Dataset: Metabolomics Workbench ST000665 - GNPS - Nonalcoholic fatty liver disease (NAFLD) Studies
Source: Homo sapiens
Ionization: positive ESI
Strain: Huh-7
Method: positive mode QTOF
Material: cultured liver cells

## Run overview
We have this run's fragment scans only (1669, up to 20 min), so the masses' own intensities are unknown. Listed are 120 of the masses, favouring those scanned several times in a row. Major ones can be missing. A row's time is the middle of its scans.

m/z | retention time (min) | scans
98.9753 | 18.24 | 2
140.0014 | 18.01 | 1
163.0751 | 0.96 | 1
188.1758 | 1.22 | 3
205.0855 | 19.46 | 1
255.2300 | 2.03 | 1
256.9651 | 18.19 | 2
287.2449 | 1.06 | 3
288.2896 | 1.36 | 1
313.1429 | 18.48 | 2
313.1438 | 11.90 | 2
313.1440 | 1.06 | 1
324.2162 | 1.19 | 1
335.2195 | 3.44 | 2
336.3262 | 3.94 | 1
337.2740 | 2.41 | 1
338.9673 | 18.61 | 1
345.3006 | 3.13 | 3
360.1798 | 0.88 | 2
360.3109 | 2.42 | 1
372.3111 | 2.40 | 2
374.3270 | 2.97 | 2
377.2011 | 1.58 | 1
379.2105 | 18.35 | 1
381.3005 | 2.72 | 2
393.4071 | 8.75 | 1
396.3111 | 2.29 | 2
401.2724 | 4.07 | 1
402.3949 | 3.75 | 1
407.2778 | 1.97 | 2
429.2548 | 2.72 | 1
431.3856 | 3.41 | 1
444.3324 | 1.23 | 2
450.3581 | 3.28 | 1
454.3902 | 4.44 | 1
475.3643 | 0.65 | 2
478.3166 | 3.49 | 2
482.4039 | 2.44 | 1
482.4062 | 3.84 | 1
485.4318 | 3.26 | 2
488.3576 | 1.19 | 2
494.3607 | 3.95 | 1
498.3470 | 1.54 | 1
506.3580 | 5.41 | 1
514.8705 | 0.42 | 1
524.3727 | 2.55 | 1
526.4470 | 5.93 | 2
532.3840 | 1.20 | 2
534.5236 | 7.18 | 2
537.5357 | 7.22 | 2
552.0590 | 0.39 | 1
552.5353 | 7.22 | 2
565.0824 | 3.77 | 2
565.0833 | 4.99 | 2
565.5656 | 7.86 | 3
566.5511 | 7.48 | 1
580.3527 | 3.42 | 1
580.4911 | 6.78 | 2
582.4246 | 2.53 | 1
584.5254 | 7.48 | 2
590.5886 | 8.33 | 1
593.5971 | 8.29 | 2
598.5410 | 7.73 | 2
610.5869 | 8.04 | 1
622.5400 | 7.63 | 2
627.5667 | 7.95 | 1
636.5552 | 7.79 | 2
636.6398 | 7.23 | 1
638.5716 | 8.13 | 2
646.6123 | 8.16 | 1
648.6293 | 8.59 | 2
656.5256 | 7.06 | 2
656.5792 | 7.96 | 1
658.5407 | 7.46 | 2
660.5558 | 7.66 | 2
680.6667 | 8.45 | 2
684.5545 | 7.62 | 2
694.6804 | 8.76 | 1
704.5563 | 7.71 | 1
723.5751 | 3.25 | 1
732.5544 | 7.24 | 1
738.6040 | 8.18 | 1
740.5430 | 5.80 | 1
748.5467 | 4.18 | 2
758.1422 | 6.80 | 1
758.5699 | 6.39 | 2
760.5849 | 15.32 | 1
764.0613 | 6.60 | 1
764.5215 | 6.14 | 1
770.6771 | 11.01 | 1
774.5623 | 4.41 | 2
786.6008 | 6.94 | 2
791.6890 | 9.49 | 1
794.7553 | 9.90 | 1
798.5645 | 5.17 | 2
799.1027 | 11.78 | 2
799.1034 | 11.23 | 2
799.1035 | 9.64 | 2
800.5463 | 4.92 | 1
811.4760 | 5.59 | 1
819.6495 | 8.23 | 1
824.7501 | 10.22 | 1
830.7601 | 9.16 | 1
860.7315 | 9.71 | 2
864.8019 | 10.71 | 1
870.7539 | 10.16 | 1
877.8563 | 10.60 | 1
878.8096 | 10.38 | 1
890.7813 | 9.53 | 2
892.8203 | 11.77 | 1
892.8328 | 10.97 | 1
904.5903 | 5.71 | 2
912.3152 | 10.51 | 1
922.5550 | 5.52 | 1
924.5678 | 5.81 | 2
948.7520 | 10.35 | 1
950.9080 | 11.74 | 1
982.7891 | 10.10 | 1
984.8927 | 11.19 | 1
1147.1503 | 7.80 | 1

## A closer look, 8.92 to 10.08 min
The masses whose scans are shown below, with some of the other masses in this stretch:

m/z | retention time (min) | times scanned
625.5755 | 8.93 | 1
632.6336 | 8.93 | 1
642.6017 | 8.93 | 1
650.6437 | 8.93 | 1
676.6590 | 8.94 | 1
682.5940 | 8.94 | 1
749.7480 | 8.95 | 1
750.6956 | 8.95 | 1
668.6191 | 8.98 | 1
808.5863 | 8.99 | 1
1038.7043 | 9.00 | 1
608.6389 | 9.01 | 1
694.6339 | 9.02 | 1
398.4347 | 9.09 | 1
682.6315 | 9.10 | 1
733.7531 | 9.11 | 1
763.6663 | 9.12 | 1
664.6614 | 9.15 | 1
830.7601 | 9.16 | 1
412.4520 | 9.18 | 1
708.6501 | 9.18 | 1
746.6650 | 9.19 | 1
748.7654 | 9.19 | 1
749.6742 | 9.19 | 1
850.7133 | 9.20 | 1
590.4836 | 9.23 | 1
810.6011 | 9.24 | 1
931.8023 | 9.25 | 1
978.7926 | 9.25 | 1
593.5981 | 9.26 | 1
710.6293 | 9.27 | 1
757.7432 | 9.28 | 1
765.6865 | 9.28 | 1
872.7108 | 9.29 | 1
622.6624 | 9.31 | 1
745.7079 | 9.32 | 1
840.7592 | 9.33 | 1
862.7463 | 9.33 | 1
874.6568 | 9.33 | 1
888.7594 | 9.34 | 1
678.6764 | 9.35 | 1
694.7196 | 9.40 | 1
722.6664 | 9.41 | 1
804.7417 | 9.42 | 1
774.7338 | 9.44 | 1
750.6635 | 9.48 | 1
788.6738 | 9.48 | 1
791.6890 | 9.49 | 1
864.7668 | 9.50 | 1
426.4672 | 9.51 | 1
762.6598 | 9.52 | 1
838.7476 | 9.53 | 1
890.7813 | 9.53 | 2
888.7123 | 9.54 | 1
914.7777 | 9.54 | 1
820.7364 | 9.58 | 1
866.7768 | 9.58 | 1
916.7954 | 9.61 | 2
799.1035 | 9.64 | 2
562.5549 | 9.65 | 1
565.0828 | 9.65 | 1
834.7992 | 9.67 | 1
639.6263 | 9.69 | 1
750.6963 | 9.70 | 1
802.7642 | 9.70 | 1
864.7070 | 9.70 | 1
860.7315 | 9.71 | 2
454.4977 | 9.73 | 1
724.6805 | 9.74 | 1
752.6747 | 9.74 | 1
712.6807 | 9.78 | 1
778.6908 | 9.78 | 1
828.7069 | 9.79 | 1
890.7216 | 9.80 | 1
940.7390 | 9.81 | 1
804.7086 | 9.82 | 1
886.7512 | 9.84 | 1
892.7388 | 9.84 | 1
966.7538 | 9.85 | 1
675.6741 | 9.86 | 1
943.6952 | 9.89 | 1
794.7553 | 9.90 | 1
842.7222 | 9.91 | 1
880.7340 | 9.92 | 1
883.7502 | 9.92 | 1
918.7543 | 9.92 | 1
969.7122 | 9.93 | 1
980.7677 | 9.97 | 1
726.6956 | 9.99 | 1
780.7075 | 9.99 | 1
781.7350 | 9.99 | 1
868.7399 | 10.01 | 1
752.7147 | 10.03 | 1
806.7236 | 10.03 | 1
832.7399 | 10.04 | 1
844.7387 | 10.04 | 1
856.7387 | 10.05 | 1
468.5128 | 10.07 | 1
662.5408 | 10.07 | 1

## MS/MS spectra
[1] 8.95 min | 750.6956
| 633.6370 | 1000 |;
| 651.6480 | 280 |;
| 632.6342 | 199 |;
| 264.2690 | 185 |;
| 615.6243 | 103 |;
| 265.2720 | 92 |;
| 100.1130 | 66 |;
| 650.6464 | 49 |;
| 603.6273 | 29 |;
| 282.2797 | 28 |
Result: Precursor ion composition C47H92NO5+; no structure assigned.
Peak assignments:
m/z 264.2690 C18H34N+
m/z 632.6342 C42H82NO2+ (C5H10O3 lost)
m/z 633.6370 C46H81+
m/z 650.6464 C42H84NO3+ (C5H8O2 lost)
m/z 651.6480 C46H83O+

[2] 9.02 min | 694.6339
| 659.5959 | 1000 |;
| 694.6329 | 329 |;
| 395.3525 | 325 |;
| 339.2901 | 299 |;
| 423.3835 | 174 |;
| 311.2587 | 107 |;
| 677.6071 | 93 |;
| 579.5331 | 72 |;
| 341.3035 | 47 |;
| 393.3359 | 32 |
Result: [M+NH4]+ of DG 40:2, C43H80O5 (rule-based lipid annotation).
Peak assignments:
m/z 311.2587 C19H35O3+
m/z 339.2901 C21H39O3+
m/z 395.3525 C25H47O3+
m/z 423.3835 C27H51O3+
m/z 579.5331 C37H71O4+ (C6H13NO lost)
m/z 659.5959 C43H79O4+ (H2O + NH3 lost)
m/z 677.6071 C43H81O5+ (NH3 lost)
m/z 694.6329 precursor

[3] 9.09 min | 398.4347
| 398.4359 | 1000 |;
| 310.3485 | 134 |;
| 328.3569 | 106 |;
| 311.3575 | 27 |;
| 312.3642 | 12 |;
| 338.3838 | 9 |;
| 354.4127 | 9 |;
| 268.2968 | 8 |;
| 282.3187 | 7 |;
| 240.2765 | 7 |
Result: Ion formula C26H56NO+; adduct and structure open. (p = 0.99).
Peak assignments:
m/z 310.3485 C21H44N+ (C5H12O lost)
m/z 312.3642 C21H46N+ (C5H10O lost)
m/z 328.3569 C21H46NO+ (C5H10 lost)
m/z 398.4359 precursor

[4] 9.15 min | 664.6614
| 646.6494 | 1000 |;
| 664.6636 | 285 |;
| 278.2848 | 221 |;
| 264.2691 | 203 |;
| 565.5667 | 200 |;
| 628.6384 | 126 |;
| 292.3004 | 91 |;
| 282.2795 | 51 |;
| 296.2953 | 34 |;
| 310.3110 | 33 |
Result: Ion formula C43H86NO3+; adduct and structure open. (p = 1.00).
Peak assignments:
m/z 264.2691 C18H34N+
m/z 278.2848 C19H36N+
m/z 282.2795 C18H36NO+
m/z 292.3004 C20H38N+
m/z 628.6384 C43H82NO+ (2 H2O lost)
m/z 646.6494 C43H84NO2+ (H2O lost)
m/z 664.6636 precursor

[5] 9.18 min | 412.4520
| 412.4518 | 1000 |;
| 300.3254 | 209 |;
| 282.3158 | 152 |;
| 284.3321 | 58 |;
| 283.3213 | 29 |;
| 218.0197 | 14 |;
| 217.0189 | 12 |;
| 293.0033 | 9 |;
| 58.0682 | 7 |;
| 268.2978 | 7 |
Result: Ion C27H58NO+, likely [M]+ of C27H58NO; structure open. (p = 0.92). Likely class: Organonitrogen compounds.
Peak assignments:
m/z 282.3158 C19H40N+ (C8H18O lost)
m/z 284.3321 C19H42N+ (C8H16O lost)
m/z 300.3254 C19H42NO+ (C8H16 lost)
m/z 412.4518 precursor

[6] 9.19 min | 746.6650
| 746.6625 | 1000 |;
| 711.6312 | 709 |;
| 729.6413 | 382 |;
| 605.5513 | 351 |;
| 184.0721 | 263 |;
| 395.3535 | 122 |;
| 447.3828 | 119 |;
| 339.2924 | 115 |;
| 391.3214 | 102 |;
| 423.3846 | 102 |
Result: Mass differences fit NH3 to 729.6413, H2O + NH3 to 711.6312.

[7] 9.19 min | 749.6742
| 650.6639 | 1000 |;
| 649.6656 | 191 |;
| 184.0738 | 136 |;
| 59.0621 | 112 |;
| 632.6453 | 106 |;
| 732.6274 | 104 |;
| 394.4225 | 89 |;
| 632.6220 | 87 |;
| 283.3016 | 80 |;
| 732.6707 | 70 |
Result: Tentative composition C46H89N2O5+. This ion alone may not settle the call.

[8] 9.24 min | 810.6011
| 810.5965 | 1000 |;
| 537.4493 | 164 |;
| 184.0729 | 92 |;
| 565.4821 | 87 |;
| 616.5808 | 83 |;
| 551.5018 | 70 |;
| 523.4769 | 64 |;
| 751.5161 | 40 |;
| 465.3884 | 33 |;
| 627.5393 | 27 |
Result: [M+H]+ of PC 38:4, C46H84NO8P (rule-based lipid annotation).
Peak assignments:
m/z 184.0729 C5H15NO4P+
m/z 523.4769 C36H61NO+•
m/z 537.4493 C33H61O5+
m/z 551.5018 C35H67O4+
m/z 565.4821 C35H65O5+
m/z 810.5965 precursor

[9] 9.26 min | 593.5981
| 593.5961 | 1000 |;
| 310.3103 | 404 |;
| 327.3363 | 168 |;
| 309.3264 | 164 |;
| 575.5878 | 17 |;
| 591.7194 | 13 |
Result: [M+H]+ of C38H76N2O2; a weak lead is CCCCCCCCCCCCCCCCCC(=O)NCCNC(=O)CCCCCCCCCCCCCCCCC or something close to it. (p = 0.52).
Peak assignments:
m/z 309.3264 C20H41N2+
m/z 310.3103 C20H40NO+
m/z 327.3363 C20H43N2O+
m/z 575.5878 C38H75N2O+ (H2O lost)
m/z 593.5961 precursor
Chance of each structure for C38H76N2O2 [M+H]+:
CCCCCCCCCCCCCCCCCC(=O)NCCNC(=O)CCCCCCCCCCCCCCCCC, p=44%
none of these, p=56%

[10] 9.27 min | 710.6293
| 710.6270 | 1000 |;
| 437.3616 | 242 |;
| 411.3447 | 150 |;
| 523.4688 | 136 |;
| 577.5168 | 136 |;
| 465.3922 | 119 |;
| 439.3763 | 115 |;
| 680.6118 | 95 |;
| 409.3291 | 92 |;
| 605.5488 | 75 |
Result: [M+NH4]+ of TG 40:1, C43H80O6 (rule-based lipid annotation).
Peak assignments:
m/z 437.3616 C27H49O4+
m/z 465.3922 C29H53O4+
m/z 577.5168 C37H69O4+ (C6H15NO2 lost)
m/z 605.5488 C39H73O4+ (C4H11NO2 lost)
m/z 710.6270 precursor

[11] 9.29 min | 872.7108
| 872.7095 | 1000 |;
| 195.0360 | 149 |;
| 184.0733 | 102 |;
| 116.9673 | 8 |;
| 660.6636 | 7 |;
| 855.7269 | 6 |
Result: [M+H]+ of PC 42:1, C50H98NO8P (rule-based lipid annotation).
Peak assignments:
m/z 184.0733 C5H15NO4P+
m/z 660.6636 C44H86NO2+
m/z 872.7095 precursor

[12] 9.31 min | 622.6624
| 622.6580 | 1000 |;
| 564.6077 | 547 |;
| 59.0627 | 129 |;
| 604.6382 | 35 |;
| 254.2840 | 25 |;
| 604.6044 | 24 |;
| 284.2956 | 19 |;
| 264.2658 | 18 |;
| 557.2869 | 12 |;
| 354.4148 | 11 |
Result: Ranked ion formulas (unconfirmed): C40H84N3O+, score 0.25.

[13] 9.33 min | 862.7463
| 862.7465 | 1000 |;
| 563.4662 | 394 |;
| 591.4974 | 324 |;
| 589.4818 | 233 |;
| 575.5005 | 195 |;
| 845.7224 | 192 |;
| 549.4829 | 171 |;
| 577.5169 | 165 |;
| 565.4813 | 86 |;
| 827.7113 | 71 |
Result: Ion C53H100NO7+, likely [M+NH4]+ of C53H96O7; structure open. (p = 0.98). Likely class: Glycerolipids.
Peak assignments:
m/z 563.4662 C35H63O5+
m/z 565.4813 C35H65O5+
m/z 577.5169 C37H69O4+
m/z 589.4818 C37H65O5+
m/z 591.4974 C37H67O5+
m/z 827.7113 C53H95O6+ (H2O + NH3 lost)
m/z 845.7224 C53H97O7+ (NH3 lost)
m/z 862.7465 precursor

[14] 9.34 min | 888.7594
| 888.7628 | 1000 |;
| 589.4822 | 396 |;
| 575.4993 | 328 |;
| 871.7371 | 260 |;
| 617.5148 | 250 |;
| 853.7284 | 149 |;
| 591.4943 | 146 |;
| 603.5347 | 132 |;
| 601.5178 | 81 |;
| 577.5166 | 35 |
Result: Ion C55H102NO7+, likely [M+NH4]+ of C55H98O7; structure open. (p = 0.91).
Peak assignments:
m/z 589.4822 C37H65O5+
m/z 601.5178 C39H69O4+
m/z 603.5347 C39H71O4+
m/z 617.5148 C39H69O5+
m/z 853.7284 C55H97O6+ (H2O + NH3 lost)
m/z 871.7371 C55H99O7+ (NH3 lost)
m/z 888.7628 precursor

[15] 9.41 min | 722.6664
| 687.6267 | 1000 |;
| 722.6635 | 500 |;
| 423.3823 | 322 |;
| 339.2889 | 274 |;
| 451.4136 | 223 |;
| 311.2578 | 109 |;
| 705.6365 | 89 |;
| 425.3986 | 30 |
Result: diacylglycerol; DG 42:2; C45H84O5; [M+NH4]+.
Peak assignments:
m/z 311.2578 C19H35O3+
m/z 339.2889 C21H39O3+
m/z 423.3823 C27H51O3+
m/z 451.4136 C29H55O3+
m/z 687.6267 C45H83O4+ (H2O + NH3 lost)
m/z 705.6365 C45H85O5+ (NH3 lost)
m/z 722.6635 precursor

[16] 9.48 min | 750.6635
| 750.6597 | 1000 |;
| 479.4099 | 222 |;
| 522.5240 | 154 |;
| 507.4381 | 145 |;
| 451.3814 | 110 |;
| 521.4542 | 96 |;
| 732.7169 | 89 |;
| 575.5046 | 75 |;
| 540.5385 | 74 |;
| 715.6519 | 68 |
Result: Ion formula C46H88NO6+; adduct and structure open. (p = 0.99). Likely class: Glycerolipids.
Peak assignments:
m/z 451.3814 C28H51O4+
m/z 479.4099 C30H55O4+
m/z 522.5240 C34H68NO2+
m/z 540.5385 C34H70NO3+
m/z 575.5046 C37H67O4+ (C9H21NO2 lost)
m/z 715.6519 C46H85NO4+•
m/z 750.6597 precursor

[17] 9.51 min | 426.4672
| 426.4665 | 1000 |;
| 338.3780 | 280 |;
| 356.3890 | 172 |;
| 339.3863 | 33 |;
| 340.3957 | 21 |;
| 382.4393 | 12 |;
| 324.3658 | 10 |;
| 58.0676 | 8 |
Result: Ion formula C28H60NO+; adduct and structure open. (p = 0.98).
Peak assignments:
m/z 338.3780 C23H48N+ (C5H12O lost)
m/z 340.3957 C23H50N+ (C5H10O lost)
m/z 356.3890 C23H50NO+ (C5H10 lost)
m/z 382.4393 C26H56N+ (C2H4O lost)
m/z 426.4665 precursor

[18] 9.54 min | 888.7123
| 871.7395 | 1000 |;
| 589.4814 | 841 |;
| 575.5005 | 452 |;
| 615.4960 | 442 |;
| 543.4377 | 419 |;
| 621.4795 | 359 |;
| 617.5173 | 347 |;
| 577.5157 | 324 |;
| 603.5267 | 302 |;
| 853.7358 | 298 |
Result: Ion formula C57H94NO6+; adduct and structure open. (p = 0.98). Likely class: Glycerolipids.
Peak assignments:
m/z 589.4814 C37H65O5+
m/z 603.5267 C38H69NO4+•
m/z 615.4960 C39H67O5+
m/z 617.5173 C39H69O5+
m/z 621.4795 C40H63NO4+•

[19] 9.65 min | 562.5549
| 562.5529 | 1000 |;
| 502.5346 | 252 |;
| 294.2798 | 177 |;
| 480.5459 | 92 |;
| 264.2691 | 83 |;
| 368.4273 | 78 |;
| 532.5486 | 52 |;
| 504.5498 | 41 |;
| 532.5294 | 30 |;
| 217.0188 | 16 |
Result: [M+H-H2O]+ of Cer 18:1;O2/19:0, C37H73NO3 (rule-based lipid annotation).
Peak assignments:
m/z 264.2691 C18H34N+
m/z 294.2798 C19H36NO+
m/z 368.4273 C25H54N+ (C12H18O2 lost)
m/z 502.5346 C35H68N+ (C2H4O2 lost)
m/z 504.5498 C35H70N+ (C2H2O2 lost)
m/z 532.5486 C36H70NO+ (CH2O lost)
m/z 562.5529 precursor

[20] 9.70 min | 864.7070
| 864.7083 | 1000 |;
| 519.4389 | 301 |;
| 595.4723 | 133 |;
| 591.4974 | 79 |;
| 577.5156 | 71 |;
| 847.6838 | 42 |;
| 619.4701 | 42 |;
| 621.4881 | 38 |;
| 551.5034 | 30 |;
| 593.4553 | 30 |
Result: Lipid: TG 52:8 (C55H90O6, [M+NH4]+).
Peak assignments:
m/z 519.4389 C33H59O4+
m/z 551.5034 C35H67O4+
m/z 591.4974 C37H67O5+
m/z 593.4553 C39H61O4+
m/z 595.4723 C39H63O4+
m/z 619.4701 C41H63O4+
m/z 621.4881 C41H65O4+
m/z 847.6838 C55H91O6+ (NH3 lost)
m/z 864.7083 precursor

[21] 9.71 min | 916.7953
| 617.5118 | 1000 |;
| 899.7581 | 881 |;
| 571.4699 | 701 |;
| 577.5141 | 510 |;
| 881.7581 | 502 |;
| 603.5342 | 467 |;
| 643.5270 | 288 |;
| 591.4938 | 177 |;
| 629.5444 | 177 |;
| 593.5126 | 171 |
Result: Ion C57H106NO7+, likely [M+NH4]+ of C57H102O7; structure open. (p = 0.95).
Peak assignments:
m/z 571.4699 C37H63O4+
m/z 593.5126 C37H69O5+
m/z 603.5342 C39H71O4+
m/z 617.5118 C39H69O5+
m/z 881.7581 C57H101O6+ (H2O + NH3 lost)

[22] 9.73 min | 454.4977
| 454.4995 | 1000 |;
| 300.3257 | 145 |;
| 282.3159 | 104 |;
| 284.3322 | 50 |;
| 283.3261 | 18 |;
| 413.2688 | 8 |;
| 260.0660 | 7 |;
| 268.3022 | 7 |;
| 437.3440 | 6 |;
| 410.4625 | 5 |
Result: Ion C30H64NO+, likely [M]+ of C30H64NO; structure open. (p = 0.78).
Peak assignments:
m/z 282.3159 C19H40N+ (C11H24O lost)
m/z 284.3322 C19H42N+ (C11H22O lost)
m/z 300.3257 C19H42NO+ (C11H22 lost)
m/z 454.4995 precursor

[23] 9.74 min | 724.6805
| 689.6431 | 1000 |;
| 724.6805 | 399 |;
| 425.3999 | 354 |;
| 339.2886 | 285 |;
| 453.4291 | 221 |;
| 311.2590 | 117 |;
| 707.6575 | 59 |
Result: Level 3: DG 42:1 | C45H86O5 | [M+NH4]+. Only the total of carbons and double bonds is known.
Peak assignments:
m/z 311.2590 C19H35O3+
m/z 339.2886 C21H39O3+
m/z 425.3999 C27H53O3+
m/z 453.4291 C29H57O3+
m/z 689.6431 C45H85O4+ (H2O + NH3 lost)
m/z 707.6575 C45H87O5+ (NH3 lost)
m/z 724.6805 precursor

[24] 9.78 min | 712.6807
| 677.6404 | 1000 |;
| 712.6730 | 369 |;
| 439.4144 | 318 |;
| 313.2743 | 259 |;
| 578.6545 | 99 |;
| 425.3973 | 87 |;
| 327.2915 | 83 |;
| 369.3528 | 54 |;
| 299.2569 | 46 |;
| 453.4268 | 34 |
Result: Fragments are those of a diacylglycerol. Mass fits DG 16:0_25:0, C44H86O5, as [M+NH4]+.
Peak assignments:
m/z 299.2569 C18H35O3+
m/z 313.2743 C19H37O3+
m/z 327.2915 C20H39O3+
m/z 369.3528 C27H45+
m/z 425.3973 C27H53O3+
m/z 439.4144 C28H55O3+

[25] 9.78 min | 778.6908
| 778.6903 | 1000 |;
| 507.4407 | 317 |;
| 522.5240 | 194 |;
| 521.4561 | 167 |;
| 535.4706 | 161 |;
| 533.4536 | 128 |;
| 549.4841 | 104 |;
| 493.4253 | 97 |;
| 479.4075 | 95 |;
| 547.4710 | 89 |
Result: Ion formula C48H92NO6+; adduct and structure open. (p = 1.00).
Peak assignments:
m/z 493.4253 C31H57O4+
m/z 507.4407 C32H59O4+
m/z 521.4561 C33H61O4+
m/z 522.5240 C34H68NO2+
m/z 535.4706 C34H63O4+
m/z 547.4710 C35H63O4+
m/z 778.6903 precursor

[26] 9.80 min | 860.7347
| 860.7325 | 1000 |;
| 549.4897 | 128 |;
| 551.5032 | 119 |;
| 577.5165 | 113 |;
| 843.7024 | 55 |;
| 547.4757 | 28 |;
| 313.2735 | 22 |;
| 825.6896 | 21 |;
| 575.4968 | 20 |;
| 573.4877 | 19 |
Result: Ion C53H98NO7+, likely [M+NH4]+ of C53H94O7; structure open. (p = 0.95).
Peak assignments:
m/z 313.2735 C19H37O3+
m/z 547.4757 C35H63O4+
m/z 549.4897 C35H65O4+
m/z 551.5032 C35H67O4+
m/z 573.4877 C37H65O4+
m/z 860.7325 precursor

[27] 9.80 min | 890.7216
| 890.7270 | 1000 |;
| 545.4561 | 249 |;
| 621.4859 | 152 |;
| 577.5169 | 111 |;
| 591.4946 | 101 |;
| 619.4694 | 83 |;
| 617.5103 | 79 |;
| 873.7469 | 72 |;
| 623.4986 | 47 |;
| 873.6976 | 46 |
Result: [M+NH4]+ of TG 54:9, C57H92O6 (rule-based lipid annotation).
Peak assignments:
m/z 545.4561 C35H61O4+
m/z 577.5169 C37H69O4+
m/z 621.4859 C41H65O4+
m/z 873.6976 C57H93O6+ (NH3 lost)
m/z 890.7270 precursor

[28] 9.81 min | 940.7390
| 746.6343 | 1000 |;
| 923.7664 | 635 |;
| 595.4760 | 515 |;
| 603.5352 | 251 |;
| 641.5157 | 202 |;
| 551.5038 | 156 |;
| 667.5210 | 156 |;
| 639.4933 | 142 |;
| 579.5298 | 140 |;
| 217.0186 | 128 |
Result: Ion formula C61H98NO6+; adduct and structure open. (p = 0.98).
Peak assignments:
m/z 551.5038 C35H67O4+
m/z 603.5352 C39H71O4+
m/z 641.5157 C41H69O5+
m/z 667.5210 C42H69NO5+•
m/z 746.6343 C46H84NO6+ (C15H14 lost)

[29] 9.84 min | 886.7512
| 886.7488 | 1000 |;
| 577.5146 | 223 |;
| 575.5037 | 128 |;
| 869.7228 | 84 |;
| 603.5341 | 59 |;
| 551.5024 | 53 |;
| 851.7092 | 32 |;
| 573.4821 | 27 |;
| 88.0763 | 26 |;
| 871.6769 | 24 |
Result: Ion formula C55H100NO7+; adduct and structure open. (p = 0.98).
Peak assignments:
m/z 551.5024 C35H67O4+
m/z 575.5037 C37H67O4+
m/z 603.5341 C39H71O4+
m/z 851.7092 C55H95O6+ (H2O + NH3 lost)
m/z 869.7228 C55H97O7+ (NH3 lost)
m/z 886.7488 precursor

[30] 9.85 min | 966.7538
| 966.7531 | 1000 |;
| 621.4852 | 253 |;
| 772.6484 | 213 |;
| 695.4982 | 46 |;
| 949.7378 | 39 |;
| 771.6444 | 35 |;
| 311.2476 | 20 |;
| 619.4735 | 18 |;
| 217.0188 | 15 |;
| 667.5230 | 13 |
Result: Ion formula C63H100NO6+; adduct and structure open. (p = 0.94).
Peak assignments:
m/z 619.4735 C41H63O4+
m/z 621.4852 C41H65O4+
m/z 771.6444 C56H83O+ (C7H17NO5 lost)
m/z 772.6484 C48H86NO6+ (C15H14 lost)
m/z 966.7531 precursor

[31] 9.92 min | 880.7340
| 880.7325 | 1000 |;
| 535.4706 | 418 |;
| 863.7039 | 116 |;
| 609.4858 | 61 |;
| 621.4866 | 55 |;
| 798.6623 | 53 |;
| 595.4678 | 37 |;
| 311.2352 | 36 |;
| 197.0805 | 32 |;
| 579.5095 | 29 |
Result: The ion is best explained as C56H98NO6+.
Peak assignments:
m/z 197.0805 C10H13O4+
m/z 535.4706 C34H63O4+
m/z 609.4858 C40H65O4+
m/z 621.4866 C41H65O4+
m/z 798.6623 C50H88NO6+ (C6H10 lost)
m/z 880.7325 precursor

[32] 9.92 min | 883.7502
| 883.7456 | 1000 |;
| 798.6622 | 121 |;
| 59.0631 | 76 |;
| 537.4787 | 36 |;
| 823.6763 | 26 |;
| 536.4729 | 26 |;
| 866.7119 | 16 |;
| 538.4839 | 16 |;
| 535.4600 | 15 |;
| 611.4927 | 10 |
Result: Ion formula C55H99N2O6+; adduct and structure open. This ion alone may not settle the call. (p = 0.92).
Peak assignments:
m/z 535.4600 C33H61NO4+•
m/z 536.4729 C36H60N2O+•
m/z 537.4787 C36H61N2O+
m/z 798.6622 C50H88NO6+ (C5H11N lost)
m/z 883.7456 precursor

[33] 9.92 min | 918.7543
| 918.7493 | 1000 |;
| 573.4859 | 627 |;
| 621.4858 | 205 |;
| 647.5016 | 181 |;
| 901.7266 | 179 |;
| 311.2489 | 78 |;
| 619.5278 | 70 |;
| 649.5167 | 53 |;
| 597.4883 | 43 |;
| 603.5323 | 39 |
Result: [M+NH4]+ of TG 56:9, C59H96O6 (rule-based lipid annotation). Only the total of carbons and double bonds is known.
Peak assignments:
m/z 573.4859 C37H65O4+
m/z 597.4883 C39H65O4+
m/z 603.5323 C39H71O4+
m/z 619.5278 C39H71O5+
m/z 621.4858 C41H65O4+
m/z 647.5016 C43H67O4+
m/z 649.5167 C43H69O4+
m/z 901.7266 C59H97O6+ (NH3 lost)
m/z 918.7493 precursor

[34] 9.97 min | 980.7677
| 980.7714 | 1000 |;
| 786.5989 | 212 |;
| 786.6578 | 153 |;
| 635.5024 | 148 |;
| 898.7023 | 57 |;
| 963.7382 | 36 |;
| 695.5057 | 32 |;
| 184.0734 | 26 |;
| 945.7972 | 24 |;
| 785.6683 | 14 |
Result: The ion is best explained as C64H102NO6+.
Peak assignments:
m/z 635.5024 C42H67O4+
m/z 695.5057 C47H67O4+
m/z 785.6683 C50H89O6+ (C14H13N lost)
m/z 898.7023 C59H94O6+•
m/z 980.7714 precursor

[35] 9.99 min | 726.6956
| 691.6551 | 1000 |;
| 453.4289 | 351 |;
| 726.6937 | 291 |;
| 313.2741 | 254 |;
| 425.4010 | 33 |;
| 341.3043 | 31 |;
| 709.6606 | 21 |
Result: DG 16:0_26:0, C45H88O5, [M+NH4]+; diacylglycerol by its class-specific fragments.
Peak assignments:
m/z 313.2741 C19H37O3+
m/z 453.4289 C29H57O3+
m/z 726.6937 precursor

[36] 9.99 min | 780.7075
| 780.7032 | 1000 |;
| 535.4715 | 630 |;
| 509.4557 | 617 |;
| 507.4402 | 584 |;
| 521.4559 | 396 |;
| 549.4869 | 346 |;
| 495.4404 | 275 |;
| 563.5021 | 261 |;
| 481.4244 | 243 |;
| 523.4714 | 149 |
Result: [M+NH4]+ of TG 45:1, C48H90O6 (rule-based lipid annotation).
Peak assignments:
m/z 481.4244 C30H57O4+
m/z 495.4404 C31H59O4+
m/z 507.4402 C32H59O4+
m/z 509.4557 C32H61O4+
m/z 521.4559 C33H61O4+
m/z 523.4714 C33H63O4+
m/z 535.4715 C34H63O4+
m/z 549.4869 C35H65O4+
m/z 563.5021 C36H67O4+
m/z 780.7032 precursor

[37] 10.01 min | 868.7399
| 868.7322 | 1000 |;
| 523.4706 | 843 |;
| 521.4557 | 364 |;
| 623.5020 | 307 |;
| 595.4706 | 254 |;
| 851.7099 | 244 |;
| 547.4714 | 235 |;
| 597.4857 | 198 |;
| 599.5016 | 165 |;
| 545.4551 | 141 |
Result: Level 3: TG 52:6 | C55H94O6 | [M+NH4]+. Only the total of carbons and double bonds is known.
Peak assignments:
m/z 521.4557 C33H61O4+
m/z 523.4706 C33H63O4+
m/z 545.4551 C35H61O4+
m/z 547.4714 C35H63O4+
m/z 595.4706 C39H63O4+
m/z 597.4857 C39H65O4+
m/z 599.5016 C39H67O4+
m/z 623.5020 C41H67O4+
m/z 851.7099 C55H95O6+ (NH3 lost)
m/z 868.7322 precursor

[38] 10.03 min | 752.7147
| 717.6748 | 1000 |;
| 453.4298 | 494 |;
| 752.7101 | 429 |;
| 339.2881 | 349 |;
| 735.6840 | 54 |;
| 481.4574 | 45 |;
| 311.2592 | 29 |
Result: Fragments are those of a diacylglycerol. Mass fits DG 18:1_26:0, C47H90O5, as [M+NH4]+.
Peak assignments:
m/z 339.2881 C21H39O3+
m/z 453.4298 C29H57O3+
m/z 717.6748 C47H89O4+ (H2O + NH3 lost)
m/z 735.6840 C47H91O5+ (NH3 lost)
m/z 752.7101 precursor

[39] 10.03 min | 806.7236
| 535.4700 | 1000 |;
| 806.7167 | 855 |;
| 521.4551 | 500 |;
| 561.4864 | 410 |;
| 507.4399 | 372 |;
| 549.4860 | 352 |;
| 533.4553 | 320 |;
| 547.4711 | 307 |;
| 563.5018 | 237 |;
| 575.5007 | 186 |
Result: triacylglycerol; TG 47:2; C50H92O6; [M+NH4]+. Sum composition; the individual chains are not resolved.
Peak assignments:
m/z 507.4399 C32H59O4+
m/z 521.4551 C33H61O4+
m/z 533.4553 C34H61O4+
m/z 535.4700 C34H63O4+
m/z 547.4711 C35H63O4+
m/z 549.4860 C35H65O4+
m/z 561.4864 C36H65O4+
m/z 563.5018 C36H67O4+
m/z 806.7167 precursor

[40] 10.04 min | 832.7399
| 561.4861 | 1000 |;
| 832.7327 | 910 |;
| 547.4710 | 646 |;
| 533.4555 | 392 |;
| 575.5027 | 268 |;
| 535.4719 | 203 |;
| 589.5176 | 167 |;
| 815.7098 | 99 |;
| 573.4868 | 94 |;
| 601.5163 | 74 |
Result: Lipid: TG 49:3 (C52H94O6, [M+NH4]+).
Peak assignments:
m/z 533.4555 C34H61O4+
m/z 535.4719 C34H63O4+
m/z 547.4710 C35H63O4+
m/z 561.4861 C36H65O4+
m/z 573.4868 C37H65O4+
m/z 575.5027 C37H67O4+
m/z 589.5176 C38H69O4+
m/z 815.7098 C52H95O6+ (NH3 lost)
m/z 832.7327 precursor

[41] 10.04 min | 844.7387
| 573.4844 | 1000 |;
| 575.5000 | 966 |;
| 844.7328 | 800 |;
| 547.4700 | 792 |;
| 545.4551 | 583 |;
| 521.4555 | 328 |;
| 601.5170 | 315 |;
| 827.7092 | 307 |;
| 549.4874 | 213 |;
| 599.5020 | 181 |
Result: [M+NH4]+ of TG 50:4, C53H94O6 (rule-based lipid annotation).
Peak assignments:
m/z 521.4555 C33H61O4+
m/z 545.4551 C35H61O4+
m/z 547.4700 C35H63O4+
m/z 549.4874 C35H65O4+
m/z 599.5020 C39H67O4+
m/z 601.5170 C39H69O4+
m/z 827.7092 C53H95O6+ (NH3 lost)
m/z 844.7328 precursor

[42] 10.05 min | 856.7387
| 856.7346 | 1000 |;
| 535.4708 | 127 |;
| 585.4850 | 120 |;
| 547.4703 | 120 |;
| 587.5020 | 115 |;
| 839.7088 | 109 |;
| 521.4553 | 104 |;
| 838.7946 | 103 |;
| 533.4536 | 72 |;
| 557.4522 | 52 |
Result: triacylglycerol; TG 51:5; C54H94O6; [M+NH4]+.
Peak assignments:
m/z 521.4553 C33H61O4+
m/z 535.4708 C34H63O4+
m/z 547.4703 C35H63O4+
m/z 587.5020 C38H67O4+
m/z 856.7346 precursor

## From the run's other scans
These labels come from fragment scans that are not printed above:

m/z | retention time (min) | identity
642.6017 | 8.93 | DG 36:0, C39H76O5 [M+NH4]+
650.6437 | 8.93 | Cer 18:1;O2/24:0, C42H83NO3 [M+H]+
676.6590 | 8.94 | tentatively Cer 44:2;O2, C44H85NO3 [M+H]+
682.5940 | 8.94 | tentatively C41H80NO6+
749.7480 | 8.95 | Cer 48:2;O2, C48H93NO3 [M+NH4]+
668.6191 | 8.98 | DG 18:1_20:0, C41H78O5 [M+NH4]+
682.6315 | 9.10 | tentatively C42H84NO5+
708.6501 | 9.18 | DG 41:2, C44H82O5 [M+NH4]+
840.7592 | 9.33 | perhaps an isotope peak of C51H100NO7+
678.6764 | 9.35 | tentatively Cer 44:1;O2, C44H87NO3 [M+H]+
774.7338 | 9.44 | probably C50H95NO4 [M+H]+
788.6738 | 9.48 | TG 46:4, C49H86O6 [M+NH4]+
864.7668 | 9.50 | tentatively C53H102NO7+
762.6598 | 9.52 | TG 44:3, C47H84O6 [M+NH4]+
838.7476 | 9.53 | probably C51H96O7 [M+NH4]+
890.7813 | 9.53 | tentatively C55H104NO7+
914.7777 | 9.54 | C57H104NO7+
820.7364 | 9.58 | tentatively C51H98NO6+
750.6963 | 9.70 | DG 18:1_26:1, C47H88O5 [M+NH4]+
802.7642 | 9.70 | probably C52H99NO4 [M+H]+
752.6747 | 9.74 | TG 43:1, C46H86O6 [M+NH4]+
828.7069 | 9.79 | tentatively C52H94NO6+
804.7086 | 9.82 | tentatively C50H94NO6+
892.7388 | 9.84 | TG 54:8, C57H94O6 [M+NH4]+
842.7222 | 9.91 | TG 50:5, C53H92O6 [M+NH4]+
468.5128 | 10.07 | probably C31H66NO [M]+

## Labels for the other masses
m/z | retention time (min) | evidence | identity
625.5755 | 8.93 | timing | probably [M+H]+ of the molecule that gives 642.6017 (DG 36:0)
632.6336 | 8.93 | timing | probably [M+H-H2O]+ of the molecule that gives 650.6437 (Cer 18:1;O2/24:0)
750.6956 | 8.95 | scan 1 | C47H92NO5+
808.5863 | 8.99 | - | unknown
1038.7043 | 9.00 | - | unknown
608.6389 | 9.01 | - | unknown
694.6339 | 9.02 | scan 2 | DG 40:2, C43H80O5 [M+NH4]+
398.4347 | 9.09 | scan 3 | C26H56NO+
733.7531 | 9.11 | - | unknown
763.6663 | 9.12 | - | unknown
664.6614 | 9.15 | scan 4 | C43H86NO3+
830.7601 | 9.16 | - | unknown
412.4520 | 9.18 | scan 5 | probably C27H58NO [M]+
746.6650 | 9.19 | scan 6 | unknown
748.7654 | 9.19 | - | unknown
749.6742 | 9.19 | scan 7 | tentatively C46H89N2O5+
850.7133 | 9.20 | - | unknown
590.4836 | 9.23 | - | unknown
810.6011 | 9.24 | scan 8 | PC 38:4, C46H84NO8P [M+H]+
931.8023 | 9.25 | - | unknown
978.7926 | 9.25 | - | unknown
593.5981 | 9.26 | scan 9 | tentatively CCCCCCCCCCCCCCCCCC(=O)NCCNC(=O)CCCCCCCCCCCCCCCCC or an isomer, C38H76N2O2 [M+H]+, usually a lab contaminant
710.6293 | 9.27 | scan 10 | TG 40:1, C43H80O6 [M+NH4]+
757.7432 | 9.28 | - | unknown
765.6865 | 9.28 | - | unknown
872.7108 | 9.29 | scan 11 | PC 42:1, C50H98NO8P [M+H]+
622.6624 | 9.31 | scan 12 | unknown
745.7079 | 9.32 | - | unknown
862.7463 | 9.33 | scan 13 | probably C53H96O7 [M+NH4]+
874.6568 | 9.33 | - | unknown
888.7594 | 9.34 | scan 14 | probably C55H98O7 [M+NH4]+
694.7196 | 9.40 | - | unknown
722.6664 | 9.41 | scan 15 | DG 42:2, C45H84O5 [M+NH4]+
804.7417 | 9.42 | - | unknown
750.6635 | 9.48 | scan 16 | C46H88NO6+
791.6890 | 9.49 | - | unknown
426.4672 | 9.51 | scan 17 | C28H60NO+
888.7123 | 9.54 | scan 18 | C57H94NO6+
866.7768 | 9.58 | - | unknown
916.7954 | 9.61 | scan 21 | probably C57H102O7 [M+NH4]+
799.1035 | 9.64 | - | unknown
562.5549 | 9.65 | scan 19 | Cer 18:1;O2/19:0, C37H73NO3 [M+H-H2O]+
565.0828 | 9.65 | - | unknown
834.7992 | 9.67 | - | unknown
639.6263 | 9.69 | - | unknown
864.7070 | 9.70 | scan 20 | TG 52:8, C55H90O6 [M+NH4]+
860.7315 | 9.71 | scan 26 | probably C53H94O7 [M+NH4]+
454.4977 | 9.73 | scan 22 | probably C30H64NO [M]+
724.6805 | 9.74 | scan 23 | DG 42:1, C45H86O5 [M+NH4]+
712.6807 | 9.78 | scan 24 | DG 16:0_25:0, C44H86O5 [M+NH4]+
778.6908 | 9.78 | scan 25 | C48H92NO6+
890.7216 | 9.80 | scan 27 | TG 54:9, C57H92O6 [M+NH4]+
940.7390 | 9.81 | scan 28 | C61H98NO6+
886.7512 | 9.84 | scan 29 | C55H100NO7+
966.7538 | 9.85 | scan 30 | C63H100NO6+
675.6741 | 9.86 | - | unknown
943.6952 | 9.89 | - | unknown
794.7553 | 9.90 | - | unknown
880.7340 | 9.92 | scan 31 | C56H98NO6+
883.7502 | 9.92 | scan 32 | probably C55H99N2O6+
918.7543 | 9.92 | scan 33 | TG 56:9, C59H96O6 [M+NH4]+
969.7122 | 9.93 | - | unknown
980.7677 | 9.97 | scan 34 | C64H102NO6+
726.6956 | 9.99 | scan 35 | DG 16:0_26:0, C45H88O5 [M+NH4]+
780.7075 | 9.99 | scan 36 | TG 45:1, C48H90O6 [M+NH4]+
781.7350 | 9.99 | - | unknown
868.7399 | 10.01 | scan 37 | TG 52:6, C55H94O6 [M+NH4]+
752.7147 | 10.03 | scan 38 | DG 18:1_26:0, C47H90O5 [M+NH4]+
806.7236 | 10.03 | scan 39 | TG 47:2, C50H92O6 [M+NH4]+
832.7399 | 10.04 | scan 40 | TG 49:3, C52H94O6 [M+NH4]+
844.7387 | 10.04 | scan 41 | TG 50:4, C53H94O6 [M+NH4]+
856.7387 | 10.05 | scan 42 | TG 51:5, C54H94O6 [M+NH4]+
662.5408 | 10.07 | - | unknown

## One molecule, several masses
- At 8.93 min, 2 masses probably come from one molecule, DG 36:0 (C39H76O5): 642.6017 [M+NH4]+ and 625.5755 [M+H]+.
- At 8.93 min, 2 masses probably come from one molecule, Cer 18:1;O2/24:0 (C42H83NO3): 650.6437 [M+H]+ and 632.6336 [M+H-H2O]+.